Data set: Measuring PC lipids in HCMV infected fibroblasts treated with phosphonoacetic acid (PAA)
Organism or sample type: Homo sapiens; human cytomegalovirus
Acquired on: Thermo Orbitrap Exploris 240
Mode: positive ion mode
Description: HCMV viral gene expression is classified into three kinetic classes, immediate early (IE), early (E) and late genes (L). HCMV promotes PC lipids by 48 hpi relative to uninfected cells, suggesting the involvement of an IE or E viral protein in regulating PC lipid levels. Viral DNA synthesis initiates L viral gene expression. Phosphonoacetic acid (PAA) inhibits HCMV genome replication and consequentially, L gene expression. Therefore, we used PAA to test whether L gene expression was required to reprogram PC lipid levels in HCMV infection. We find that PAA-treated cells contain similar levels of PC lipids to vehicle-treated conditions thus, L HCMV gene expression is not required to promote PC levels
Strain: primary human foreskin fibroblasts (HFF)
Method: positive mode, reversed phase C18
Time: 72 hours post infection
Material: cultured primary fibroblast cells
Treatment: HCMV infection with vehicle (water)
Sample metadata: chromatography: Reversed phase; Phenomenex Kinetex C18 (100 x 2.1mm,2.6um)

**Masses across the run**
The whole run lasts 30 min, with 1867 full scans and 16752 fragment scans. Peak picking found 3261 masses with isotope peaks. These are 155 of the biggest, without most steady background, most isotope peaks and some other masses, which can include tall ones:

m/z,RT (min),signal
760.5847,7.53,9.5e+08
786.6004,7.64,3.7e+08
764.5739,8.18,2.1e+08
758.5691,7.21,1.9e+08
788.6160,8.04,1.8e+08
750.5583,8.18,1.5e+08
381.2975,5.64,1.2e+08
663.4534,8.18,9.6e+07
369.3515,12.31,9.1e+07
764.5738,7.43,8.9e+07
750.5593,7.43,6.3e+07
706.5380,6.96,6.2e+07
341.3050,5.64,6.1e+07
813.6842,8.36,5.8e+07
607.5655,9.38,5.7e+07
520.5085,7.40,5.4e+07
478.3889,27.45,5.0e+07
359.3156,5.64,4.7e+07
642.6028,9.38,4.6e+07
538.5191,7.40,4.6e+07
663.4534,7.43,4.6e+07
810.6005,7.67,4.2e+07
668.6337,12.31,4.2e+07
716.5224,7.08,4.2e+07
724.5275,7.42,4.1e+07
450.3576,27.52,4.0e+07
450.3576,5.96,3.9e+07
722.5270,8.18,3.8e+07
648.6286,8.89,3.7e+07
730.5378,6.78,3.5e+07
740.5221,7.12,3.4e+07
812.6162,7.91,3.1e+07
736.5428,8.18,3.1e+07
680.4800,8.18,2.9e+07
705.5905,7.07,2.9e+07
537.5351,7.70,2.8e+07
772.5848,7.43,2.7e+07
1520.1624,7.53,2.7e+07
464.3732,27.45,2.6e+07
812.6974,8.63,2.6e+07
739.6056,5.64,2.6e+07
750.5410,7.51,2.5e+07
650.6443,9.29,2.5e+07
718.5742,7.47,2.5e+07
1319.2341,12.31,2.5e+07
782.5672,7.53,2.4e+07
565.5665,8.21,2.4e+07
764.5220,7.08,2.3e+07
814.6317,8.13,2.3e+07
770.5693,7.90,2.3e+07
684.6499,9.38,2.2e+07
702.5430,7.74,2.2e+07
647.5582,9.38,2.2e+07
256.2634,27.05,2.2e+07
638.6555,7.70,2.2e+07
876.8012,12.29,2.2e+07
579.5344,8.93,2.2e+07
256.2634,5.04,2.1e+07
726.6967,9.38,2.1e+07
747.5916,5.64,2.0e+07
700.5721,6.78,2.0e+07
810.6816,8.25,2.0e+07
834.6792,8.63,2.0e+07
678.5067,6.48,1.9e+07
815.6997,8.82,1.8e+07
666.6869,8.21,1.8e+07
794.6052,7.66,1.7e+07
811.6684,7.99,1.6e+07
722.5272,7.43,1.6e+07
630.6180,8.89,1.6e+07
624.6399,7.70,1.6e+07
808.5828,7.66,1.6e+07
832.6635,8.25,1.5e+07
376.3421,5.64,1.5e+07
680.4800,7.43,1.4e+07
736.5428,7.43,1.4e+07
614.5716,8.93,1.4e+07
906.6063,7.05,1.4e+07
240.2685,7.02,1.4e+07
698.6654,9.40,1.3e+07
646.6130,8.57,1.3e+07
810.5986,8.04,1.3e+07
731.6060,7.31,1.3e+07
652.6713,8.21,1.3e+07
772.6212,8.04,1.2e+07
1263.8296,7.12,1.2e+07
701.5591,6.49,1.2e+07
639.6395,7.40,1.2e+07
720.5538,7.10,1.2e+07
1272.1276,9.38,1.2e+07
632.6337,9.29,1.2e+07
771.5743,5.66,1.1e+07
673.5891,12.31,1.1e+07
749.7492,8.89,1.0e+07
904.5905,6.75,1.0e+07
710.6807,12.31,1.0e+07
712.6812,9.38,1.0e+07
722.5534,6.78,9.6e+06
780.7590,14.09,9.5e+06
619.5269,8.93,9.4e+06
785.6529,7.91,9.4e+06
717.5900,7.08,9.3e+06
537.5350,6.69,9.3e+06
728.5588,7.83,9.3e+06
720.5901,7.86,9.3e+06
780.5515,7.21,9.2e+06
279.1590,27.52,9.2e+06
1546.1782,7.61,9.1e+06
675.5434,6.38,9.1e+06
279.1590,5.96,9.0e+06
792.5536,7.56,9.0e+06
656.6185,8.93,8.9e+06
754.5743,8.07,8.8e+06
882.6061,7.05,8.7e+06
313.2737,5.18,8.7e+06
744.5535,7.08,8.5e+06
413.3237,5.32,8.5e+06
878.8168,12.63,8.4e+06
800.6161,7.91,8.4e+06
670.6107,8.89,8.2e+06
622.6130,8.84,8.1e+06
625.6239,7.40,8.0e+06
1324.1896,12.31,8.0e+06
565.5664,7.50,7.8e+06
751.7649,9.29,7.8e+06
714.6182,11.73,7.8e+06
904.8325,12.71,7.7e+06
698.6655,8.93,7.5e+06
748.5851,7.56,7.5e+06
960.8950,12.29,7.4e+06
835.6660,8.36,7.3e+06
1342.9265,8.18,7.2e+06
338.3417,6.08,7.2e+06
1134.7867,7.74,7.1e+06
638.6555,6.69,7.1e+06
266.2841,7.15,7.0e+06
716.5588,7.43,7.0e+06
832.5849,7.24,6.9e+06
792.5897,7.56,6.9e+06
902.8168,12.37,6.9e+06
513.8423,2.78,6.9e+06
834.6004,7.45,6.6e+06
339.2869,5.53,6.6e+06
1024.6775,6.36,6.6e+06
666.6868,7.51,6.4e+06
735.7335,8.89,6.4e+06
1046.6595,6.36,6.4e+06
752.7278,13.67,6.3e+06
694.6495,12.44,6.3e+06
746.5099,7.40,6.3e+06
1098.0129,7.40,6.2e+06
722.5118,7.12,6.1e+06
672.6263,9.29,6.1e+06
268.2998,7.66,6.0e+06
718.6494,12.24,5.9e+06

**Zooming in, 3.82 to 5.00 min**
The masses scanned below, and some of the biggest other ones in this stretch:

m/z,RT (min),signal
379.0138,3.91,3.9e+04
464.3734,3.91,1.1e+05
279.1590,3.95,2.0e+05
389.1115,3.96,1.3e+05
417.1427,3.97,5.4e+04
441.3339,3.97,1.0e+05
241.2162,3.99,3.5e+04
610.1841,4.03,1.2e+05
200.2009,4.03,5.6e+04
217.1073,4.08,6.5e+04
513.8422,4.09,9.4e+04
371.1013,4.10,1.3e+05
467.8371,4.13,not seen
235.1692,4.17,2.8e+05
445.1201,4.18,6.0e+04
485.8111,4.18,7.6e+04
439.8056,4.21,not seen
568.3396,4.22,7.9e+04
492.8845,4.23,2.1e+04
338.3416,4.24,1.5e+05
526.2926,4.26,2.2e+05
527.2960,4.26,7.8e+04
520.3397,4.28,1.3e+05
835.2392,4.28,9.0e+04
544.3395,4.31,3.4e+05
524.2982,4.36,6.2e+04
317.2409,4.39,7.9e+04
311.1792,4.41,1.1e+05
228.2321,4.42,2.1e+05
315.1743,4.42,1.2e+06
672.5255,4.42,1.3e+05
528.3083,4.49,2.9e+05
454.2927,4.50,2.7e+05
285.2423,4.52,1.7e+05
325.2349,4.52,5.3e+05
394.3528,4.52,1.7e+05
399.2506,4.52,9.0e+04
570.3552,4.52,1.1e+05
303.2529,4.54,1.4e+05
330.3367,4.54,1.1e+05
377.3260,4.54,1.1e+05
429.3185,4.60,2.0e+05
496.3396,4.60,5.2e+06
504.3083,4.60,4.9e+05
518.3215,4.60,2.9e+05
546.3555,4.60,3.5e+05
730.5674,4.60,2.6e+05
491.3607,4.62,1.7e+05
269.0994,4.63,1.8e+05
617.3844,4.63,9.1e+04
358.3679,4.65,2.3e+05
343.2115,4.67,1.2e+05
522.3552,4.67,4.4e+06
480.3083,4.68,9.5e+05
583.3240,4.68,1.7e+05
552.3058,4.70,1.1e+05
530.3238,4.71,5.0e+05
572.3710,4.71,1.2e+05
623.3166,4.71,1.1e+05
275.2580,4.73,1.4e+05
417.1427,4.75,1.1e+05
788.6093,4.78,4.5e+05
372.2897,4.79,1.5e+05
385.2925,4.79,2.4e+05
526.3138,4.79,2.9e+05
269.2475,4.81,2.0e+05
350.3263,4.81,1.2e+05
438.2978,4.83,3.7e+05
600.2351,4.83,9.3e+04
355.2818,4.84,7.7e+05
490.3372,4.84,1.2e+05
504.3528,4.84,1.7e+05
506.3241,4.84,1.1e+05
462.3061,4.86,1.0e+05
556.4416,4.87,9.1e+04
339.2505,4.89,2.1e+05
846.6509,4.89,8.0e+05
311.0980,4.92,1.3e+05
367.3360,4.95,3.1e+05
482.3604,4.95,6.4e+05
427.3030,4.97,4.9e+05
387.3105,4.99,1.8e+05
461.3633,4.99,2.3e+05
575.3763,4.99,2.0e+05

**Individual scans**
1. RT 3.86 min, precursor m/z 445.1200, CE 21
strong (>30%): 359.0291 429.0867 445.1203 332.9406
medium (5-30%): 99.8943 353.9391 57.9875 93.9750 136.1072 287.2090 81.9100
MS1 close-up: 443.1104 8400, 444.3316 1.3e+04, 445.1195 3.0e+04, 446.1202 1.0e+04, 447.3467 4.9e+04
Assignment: Reads as siloxane background ion. A better scan would help confirm this.

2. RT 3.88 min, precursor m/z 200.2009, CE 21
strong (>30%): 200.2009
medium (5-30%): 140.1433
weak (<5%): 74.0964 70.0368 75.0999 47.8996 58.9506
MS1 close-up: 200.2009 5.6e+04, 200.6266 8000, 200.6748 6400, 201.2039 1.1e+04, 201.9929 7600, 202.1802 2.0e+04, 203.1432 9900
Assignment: Likely formula C12H25NO ([M+H]+, ion C12H26NO+).
Peaks:
- m/z 74.0964 C4H12N+
- m/z 140.1433 C9H18N+
- m/z 200.2009 C12H26NO+ (precursor)

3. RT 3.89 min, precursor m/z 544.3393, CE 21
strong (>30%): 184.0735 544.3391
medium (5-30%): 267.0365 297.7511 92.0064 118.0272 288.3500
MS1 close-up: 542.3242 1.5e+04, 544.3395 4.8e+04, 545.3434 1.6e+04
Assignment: Tentative composition C28H51NO7P+.
Peaks:
- m/z 184.0735 C5H15NO4P+
- m/z 544.3391 C28H51NO7P+ (precursor)

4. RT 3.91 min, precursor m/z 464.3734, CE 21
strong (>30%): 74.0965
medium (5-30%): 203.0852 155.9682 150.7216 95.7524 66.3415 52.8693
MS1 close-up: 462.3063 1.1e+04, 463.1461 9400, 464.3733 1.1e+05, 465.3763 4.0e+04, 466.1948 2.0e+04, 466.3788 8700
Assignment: Tentative composition C28H50NO4+.
Peaks:
- m/z 74.0965 C4H12N+

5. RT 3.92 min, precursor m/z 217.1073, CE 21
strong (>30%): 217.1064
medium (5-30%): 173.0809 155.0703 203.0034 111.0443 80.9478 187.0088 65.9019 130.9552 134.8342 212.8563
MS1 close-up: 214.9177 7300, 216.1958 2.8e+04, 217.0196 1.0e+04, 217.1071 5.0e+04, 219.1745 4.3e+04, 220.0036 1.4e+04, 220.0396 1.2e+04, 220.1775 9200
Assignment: Tentative composition C10H17O5+. A better scan would help confirm this.

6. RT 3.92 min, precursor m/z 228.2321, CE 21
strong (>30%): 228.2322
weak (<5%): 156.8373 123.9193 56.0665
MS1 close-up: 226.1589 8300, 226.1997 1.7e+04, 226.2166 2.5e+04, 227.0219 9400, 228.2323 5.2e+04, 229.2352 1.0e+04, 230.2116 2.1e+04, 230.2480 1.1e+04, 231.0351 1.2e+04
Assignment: Tentative composition C14H30NO+.

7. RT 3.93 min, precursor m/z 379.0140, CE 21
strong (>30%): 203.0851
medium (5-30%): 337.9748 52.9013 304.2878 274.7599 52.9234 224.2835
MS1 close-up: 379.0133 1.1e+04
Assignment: Reads as inorganic or metal-containing ion. A better scan would help confirm this.

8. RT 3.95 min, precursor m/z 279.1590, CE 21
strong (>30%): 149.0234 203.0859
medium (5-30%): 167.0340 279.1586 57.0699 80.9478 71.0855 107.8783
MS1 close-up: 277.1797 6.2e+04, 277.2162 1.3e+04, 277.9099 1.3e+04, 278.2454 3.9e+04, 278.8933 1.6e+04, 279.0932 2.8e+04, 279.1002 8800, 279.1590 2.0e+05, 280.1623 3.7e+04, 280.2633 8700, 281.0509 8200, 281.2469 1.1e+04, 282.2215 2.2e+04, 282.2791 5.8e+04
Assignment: Tentatively MEHP, CCCCC(CC)COC(=O)c1ccccc1C(=O)O (C16H22O4, [M+H]+). Likely class: Benzene and substituted derivatives.
Chance of each structure for C16H22O4 [M+H]+:
- MEHP, CCCCC(CC)COC(=O)c1ccccc1C(=O)O (64%)
- Octyl hydrogen phthalate, CCCCCCCCOC(=O)c1ccccc1C(=O)O (4%)
- not listed (32%)
Peaks:
- m/z 57.0699 C4H9+
- m/z 71.0855 C5H11+
- m/z 149.0234 C8H5O3+
- m/z 167.0340 C8H7O4+
- m/z 279.1586 C16H23O4+ (precursor)

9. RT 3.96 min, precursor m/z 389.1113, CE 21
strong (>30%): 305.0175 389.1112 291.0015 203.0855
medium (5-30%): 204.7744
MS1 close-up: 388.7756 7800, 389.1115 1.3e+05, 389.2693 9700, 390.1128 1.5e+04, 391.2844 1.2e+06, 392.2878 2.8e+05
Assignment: Reads as metal adduct ion.

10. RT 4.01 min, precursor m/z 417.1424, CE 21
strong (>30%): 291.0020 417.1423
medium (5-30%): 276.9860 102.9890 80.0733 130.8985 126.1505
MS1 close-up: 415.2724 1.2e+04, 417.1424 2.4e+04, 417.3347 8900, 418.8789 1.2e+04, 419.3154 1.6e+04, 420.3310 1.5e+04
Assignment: Formula candidates: C17H26N2O8P+ 0.10.

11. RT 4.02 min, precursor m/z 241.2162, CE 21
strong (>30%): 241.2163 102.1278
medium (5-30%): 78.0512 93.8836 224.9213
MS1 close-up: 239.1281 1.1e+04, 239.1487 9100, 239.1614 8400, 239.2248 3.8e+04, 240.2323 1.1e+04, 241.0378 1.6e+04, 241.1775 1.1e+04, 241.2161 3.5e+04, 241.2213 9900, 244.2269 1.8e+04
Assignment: Tentative composition C15H29O2+. The spectrum may be mixed.

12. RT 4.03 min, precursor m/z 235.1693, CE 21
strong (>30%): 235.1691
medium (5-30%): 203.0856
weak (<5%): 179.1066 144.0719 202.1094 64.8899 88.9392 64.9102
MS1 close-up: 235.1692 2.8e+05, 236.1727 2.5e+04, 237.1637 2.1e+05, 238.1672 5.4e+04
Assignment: Tentative composition C15H23O2+. A better scan would help confirm this.

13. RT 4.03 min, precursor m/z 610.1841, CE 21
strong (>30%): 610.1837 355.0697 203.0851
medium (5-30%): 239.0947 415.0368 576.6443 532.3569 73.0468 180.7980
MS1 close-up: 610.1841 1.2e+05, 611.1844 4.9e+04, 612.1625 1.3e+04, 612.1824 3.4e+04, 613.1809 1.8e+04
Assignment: Reads as siloxane background ion. A better scan would help confirm this.

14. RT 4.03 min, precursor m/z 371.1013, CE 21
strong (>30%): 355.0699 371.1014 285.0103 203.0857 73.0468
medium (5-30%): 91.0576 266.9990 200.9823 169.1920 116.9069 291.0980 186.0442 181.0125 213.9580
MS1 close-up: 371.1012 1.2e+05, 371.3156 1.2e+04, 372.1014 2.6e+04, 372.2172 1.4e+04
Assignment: Reads as siloxane background ion.

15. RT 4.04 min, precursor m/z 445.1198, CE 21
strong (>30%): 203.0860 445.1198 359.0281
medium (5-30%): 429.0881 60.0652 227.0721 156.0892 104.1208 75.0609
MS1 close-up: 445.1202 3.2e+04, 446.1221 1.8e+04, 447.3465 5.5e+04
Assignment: Reads as siloxane background ion. A better scan would help confirm this.

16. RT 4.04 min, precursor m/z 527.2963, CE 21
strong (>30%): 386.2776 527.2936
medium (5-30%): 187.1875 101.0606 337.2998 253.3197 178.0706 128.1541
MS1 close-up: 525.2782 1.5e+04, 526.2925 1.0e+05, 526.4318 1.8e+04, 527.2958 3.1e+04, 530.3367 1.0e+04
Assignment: Tentative composition C27H45NO7P+. The selected precursor is its M+1 isotope peak.

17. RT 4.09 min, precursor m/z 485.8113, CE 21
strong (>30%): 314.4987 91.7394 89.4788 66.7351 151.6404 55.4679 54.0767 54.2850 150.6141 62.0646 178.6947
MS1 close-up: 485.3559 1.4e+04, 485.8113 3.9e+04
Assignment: Reads as inorganic or metal-containing ion. A better scan would help confirm this.

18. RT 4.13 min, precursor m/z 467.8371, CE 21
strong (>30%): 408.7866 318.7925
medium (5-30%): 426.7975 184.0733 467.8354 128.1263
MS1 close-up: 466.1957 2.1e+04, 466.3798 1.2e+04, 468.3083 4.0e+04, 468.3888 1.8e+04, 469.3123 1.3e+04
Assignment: Reads as inorganic or metal-containing ion.

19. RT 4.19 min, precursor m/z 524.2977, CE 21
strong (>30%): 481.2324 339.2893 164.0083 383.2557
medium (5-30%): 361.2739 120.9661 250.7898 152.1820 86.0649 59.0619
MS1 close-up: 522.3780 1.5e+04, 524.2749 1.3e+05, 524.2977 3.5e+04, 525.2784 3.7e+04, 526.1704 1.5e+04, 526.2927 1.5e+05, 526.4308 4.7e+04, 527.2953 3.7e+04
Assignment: Tentative composition C24H47NO9P+. The spectrum may be mixed.

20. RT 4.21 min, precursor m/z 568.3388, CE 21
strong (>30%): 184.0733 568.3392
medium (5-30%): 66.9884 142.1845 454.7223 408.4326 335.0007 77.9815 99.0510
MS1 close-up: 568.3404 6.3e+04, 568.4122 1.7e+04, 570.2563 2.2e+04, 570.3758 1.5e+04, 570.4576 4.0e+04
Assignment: A weak lead: LPC 22:6, C30H50NO7P, [M+H]+. A better scan would help confirm this.
Peaks:
- m/z 184.0733 C5H15NO4P+
- m/z 568.3392 C30H51NO7P+ (precursor)

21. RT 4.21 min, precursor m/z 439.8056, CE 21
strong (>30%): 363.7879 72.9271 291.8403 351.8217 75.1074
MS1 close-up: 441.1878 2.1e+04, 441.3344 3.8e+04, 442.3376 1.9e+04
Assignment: Reads as inorganic or metal-containing ion.

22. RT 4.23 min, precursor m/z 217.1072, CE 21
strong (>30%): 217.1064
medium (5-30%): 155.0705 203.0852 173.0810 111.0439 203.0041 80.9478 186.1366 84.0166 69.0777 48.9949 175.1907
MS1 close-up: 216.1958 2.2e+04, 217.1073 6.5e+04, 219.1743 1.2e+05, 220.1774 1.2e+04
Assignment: Tentative composition C10H17O5+. A better scan would help confirm this.

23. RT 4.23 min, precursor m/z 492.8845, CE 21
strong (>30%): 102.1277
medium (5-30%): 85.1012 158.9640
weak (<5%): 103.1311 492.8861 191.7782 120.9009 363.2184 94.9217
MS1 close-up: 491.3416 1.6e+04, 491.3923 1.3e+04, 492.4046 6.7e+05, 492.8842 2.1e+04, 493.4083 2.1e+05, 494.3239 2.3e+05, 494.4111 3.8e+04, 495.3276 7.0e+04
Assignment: Unassigned. The spectrum may be mixed.

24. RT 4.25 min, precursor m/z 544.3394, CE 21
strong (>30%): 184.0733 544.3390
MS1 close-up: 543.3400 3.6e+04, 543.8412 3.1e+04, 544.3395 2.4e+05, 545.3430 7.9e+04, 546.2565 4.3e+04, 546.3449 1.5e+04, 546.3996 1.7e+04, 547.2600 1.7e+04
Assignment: A weak lead: LPC 20:4, C28H50NO7P, [M+H]+.
Peaks:
- m/z 184.0733 C5H15NO4P+
- m/z 544.3390 C28H51NO7P+ (precursor)

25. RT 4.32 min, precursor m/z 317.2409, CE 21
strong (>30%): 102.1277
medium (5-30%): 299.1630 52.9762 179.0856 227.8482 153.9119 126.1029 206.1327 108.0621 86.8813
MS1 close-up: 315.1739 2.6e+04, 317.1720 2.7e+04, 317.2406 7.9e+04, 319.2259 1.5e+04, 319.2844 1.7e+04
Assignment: Unknown.

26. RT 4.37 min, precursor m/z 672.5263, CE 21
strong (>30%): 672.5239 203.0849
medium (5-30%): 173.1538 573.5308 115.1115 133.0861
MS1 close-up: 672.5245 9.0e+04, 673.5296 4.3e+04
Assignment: No confident match or formula.

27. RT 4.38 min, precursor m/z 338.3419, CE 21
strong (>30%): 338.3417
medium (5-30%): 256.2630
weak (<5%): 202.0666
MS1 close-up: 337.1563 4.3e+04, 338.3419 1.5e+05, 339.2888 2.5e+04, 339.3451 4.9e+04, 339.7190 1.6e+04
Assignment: Tentative composition C22H44NO+. A better scan would help confirm this.
Chance of each structure for C22H43NO [M+H]+:
- N-cyclohexylhexadecanamide, CCCCCCCCCCCCCCCC(=O)NC1CCCCC1 (11%)
- not listed (89%)
Peaks:
- m/z 256.2630 C16H34NO+
- m/z 338.3417 C22H44NO+ (precursor)

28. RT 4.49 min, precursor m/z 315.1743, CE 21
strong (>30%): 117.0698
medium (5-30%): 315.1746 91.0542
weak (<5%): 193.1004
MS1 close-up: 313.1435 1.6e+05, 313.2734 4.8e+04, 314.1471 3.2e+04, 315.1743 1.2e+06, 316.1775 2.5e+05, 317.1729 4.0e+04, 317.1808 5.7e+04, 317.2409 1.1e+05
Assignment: Tentative composition C23H23O+. A better scan would help confirm this.
Peaks:
- m/z 91.0542 C7H7+
- m/z 117.0698 C9H9+
- m/z 315.1746 C23H23O+ (precursor)

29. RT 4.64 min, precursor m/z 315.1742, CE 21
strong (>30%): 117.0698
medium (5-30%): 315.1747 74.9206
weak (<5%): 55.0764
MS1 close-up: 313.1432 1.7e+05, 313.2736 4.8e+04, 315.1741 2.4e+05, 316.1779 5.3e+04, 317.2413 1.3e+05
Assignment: Tentative composition C23H23O+. A better scan would help confirm this.
Peaks:
- m/z 117.0698 C9H9+
- m/z 315.1747 C23H23O+ (precursor)

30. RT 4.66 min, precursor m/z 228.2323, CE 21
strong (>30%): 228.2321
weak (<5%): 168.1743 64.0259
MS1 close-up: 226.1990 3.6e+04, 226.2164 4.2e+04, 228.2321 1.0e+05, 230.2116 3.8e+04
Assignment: Likely formula C14H29NO ([M+H]+, ion C14H30NO+). A better scan would help confirm this.
Peaks:
- m/z 168.1743 C11H22N+
- m/z 228.2321 C14H30NO+ (precursor)

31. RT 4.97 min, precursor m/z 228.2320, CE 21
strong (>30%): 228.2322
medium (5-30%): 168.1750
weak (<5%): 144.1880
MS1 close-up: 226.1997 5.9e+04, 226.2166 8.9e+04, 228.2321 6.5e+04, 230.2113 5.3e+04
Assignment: Likely formula C14H29NO ([M+H]+, ion C14H30NO+). A better scan would help confirm this.
Peaks:
- m/z 168.1750 C11H22N+
- m/z 228.2322 C14H30NO+ (precursor)

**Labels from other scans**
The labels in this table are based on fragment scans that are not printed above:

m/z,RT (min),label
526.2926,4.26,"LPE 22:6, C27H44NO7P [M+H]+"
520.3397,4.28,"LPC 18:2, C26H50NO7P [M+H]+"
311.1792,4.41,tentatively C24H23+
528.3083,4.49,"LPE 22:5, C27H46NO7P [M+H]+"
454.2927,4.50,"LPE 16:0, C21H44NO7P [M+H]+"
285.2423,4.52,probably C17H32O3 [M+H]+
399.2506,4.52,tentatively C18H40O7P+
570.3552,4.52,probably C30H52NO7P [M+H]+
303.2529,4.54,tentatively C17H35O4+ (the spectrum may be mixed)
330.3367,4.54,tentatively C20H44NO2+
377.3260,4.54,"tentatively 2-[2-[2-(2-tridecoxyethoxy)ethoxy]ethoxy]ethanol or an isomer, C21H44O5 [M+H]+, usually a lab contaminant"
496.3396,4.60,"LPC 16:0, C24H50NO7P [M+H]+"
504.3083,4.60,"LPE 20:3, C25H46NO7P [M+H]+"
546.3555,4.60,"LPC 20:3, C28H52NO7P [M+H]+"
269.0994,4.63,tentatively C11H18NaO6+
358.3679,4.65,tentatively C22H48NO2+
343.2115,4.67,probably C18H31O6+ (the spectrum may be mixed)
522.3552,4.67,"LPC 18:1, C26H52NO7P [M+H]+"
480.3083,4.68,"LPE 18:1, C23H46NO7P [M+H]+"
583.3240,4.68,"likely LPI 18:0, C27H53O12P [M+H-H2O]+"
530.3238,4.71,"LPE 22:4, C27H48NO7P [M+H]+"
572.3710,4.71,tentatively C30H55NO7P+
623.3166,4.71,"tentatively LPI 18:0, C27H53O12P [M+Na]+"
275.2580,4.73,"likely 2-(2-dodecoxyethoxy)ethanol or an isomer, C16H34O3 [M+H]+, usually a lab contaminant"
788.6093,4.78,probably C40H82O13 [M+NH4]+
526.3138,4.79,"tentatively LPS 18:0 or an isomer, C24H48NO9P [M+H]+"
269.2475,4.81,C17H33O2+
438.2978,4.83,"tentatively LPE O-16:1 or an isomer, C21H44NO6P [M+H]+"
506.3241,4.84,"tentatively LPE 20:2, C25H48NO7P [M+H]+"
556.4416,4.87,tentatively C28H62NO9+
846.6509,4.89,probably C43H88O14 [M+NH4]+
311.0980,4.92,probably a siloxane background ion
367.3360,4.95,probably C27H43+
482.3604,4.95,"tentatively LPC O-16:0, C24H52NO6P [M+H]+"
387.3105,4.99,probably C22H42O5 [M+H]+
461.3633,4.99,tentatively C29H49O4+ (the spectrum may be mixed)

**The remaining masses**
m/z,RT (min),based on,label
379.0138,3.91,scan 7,probably an inorganic or metal-containing ion
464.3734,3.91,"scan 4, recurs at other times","tentatively C28H50NO4+ (perhaps background, or a peak's tail)"
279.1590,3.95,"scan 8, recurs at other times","tentatively MEHP, C16H22O4 [M+H]+, usually a lab contaminant (perhaps background, or a peak's tail)"
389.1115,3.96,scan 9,probably a metal adduct ion
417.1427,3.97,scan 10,not assigned
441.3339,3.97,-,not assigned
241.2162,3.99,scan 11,tentatively C15H29O2+ (the spectrum may be mixed)
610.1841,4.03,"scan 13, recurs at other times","probably a siloxane background ion (perhaps background, or a peak's tail)"
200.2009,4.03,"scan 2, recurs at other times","probably C12H25NO [M+H]+ (perhaps background, or a peak's tail)"
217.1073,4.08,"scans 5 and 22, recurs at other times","tentatively C10H17O5+ (perhaps background, or a peak's tail)"
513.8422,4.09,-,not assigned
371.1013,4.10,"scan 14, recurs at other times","probably a siloxane background ion (perhaps background, or a peak's tail)"
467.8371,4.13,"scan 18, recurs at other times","probably an inorganic or metal-containing ion (not in the survey scan, so doubtful) (perhaps background, or a peak's tail)"
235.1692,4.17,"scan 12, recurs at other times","tentatively C15H23O2+ (perhaps background, or a peak's tail)"
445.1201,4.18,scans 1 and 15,probably a siloxane background ion
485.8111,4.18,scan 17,probably an inorganic or metal-containing ion
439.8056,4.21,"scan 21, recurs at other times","probably an inorganic or metal-containing ion (not in the survey scan, so doubtful) (perhaps background, or a peak's tail)"
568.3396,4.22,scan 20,"tentatively LPC 22:6, C30H50NO7P [M+H]+"
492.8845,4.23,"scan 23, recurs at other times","not assigned (perhaps background, or a peak's tail)"
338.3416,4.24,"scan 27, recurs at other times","tentatively C22H44NO+ (perhaps background, or a peak's tail)"
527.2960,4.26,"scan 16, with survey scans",probably an isotope peak of 526.2926
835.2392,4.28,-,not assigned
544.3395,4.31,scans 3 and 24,"tentatively LPC 20:4, C28H50NO7P [M+H]+"
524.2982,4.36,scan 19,tentatively C24H47NO9P+ (the spectrum may be mixed)
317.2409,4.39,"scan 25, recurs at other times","not assigned (perhaps background, or a peak's tail)"
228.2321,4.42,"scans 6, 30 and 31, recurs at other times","probably C14H29NO [M+H]+ (perhaps background, or a peak's tail)"
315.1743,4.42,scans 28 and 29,tentatively C23H23O+
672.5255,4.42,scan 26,not assigned
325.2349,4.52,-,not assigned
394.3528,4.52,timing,"probably [M+NH4]+ of the molecule that gives 377.3260 (C21H44O5), usually a lab contaminant"
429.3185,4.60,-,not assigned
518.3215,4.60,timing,probably [M+Na]+ of the molecule that gives 496.3396 (LPC 16:0)
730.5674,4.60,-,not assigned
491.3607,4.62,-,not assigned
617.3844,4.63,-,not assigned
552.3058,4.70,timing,probably [M+Na]+ of the molecule that gives 530.3238 (LPE 22:4)
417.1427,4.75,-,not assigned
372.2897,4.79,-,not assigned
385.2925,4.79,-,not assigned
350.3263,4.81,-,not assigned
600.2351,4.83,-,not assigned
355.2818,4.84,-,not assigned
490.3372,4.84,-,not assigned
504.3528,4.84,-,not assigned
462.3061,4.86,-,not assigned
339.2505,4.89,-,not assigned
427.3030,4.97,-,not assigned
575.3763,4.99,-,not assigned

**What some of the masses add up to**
- At 4.54 min, 2 masses probably come from one molecule, tentatively 2-[2-[2-(2-tridecoxyethoxy)ethoxy]ethoxy]ethanol or an isomer (C21H44O5), usually a lab contaminant: 377.3260 [M+H]+ and 394.3528 [M+NH4]+.
- At 4.60 min, 2 masses probably come from one molecule, LPC 16:0 (C24H50NO7P): 496.3396 [M+H]+ and 518.3215 [M+Na]+.
- At 4.71 min, 2 masses probably come from one molecule, LPE 22:4 (C27H48NO7P): 530.3238 [M+H]+ and 552.3058 [M+Na]+.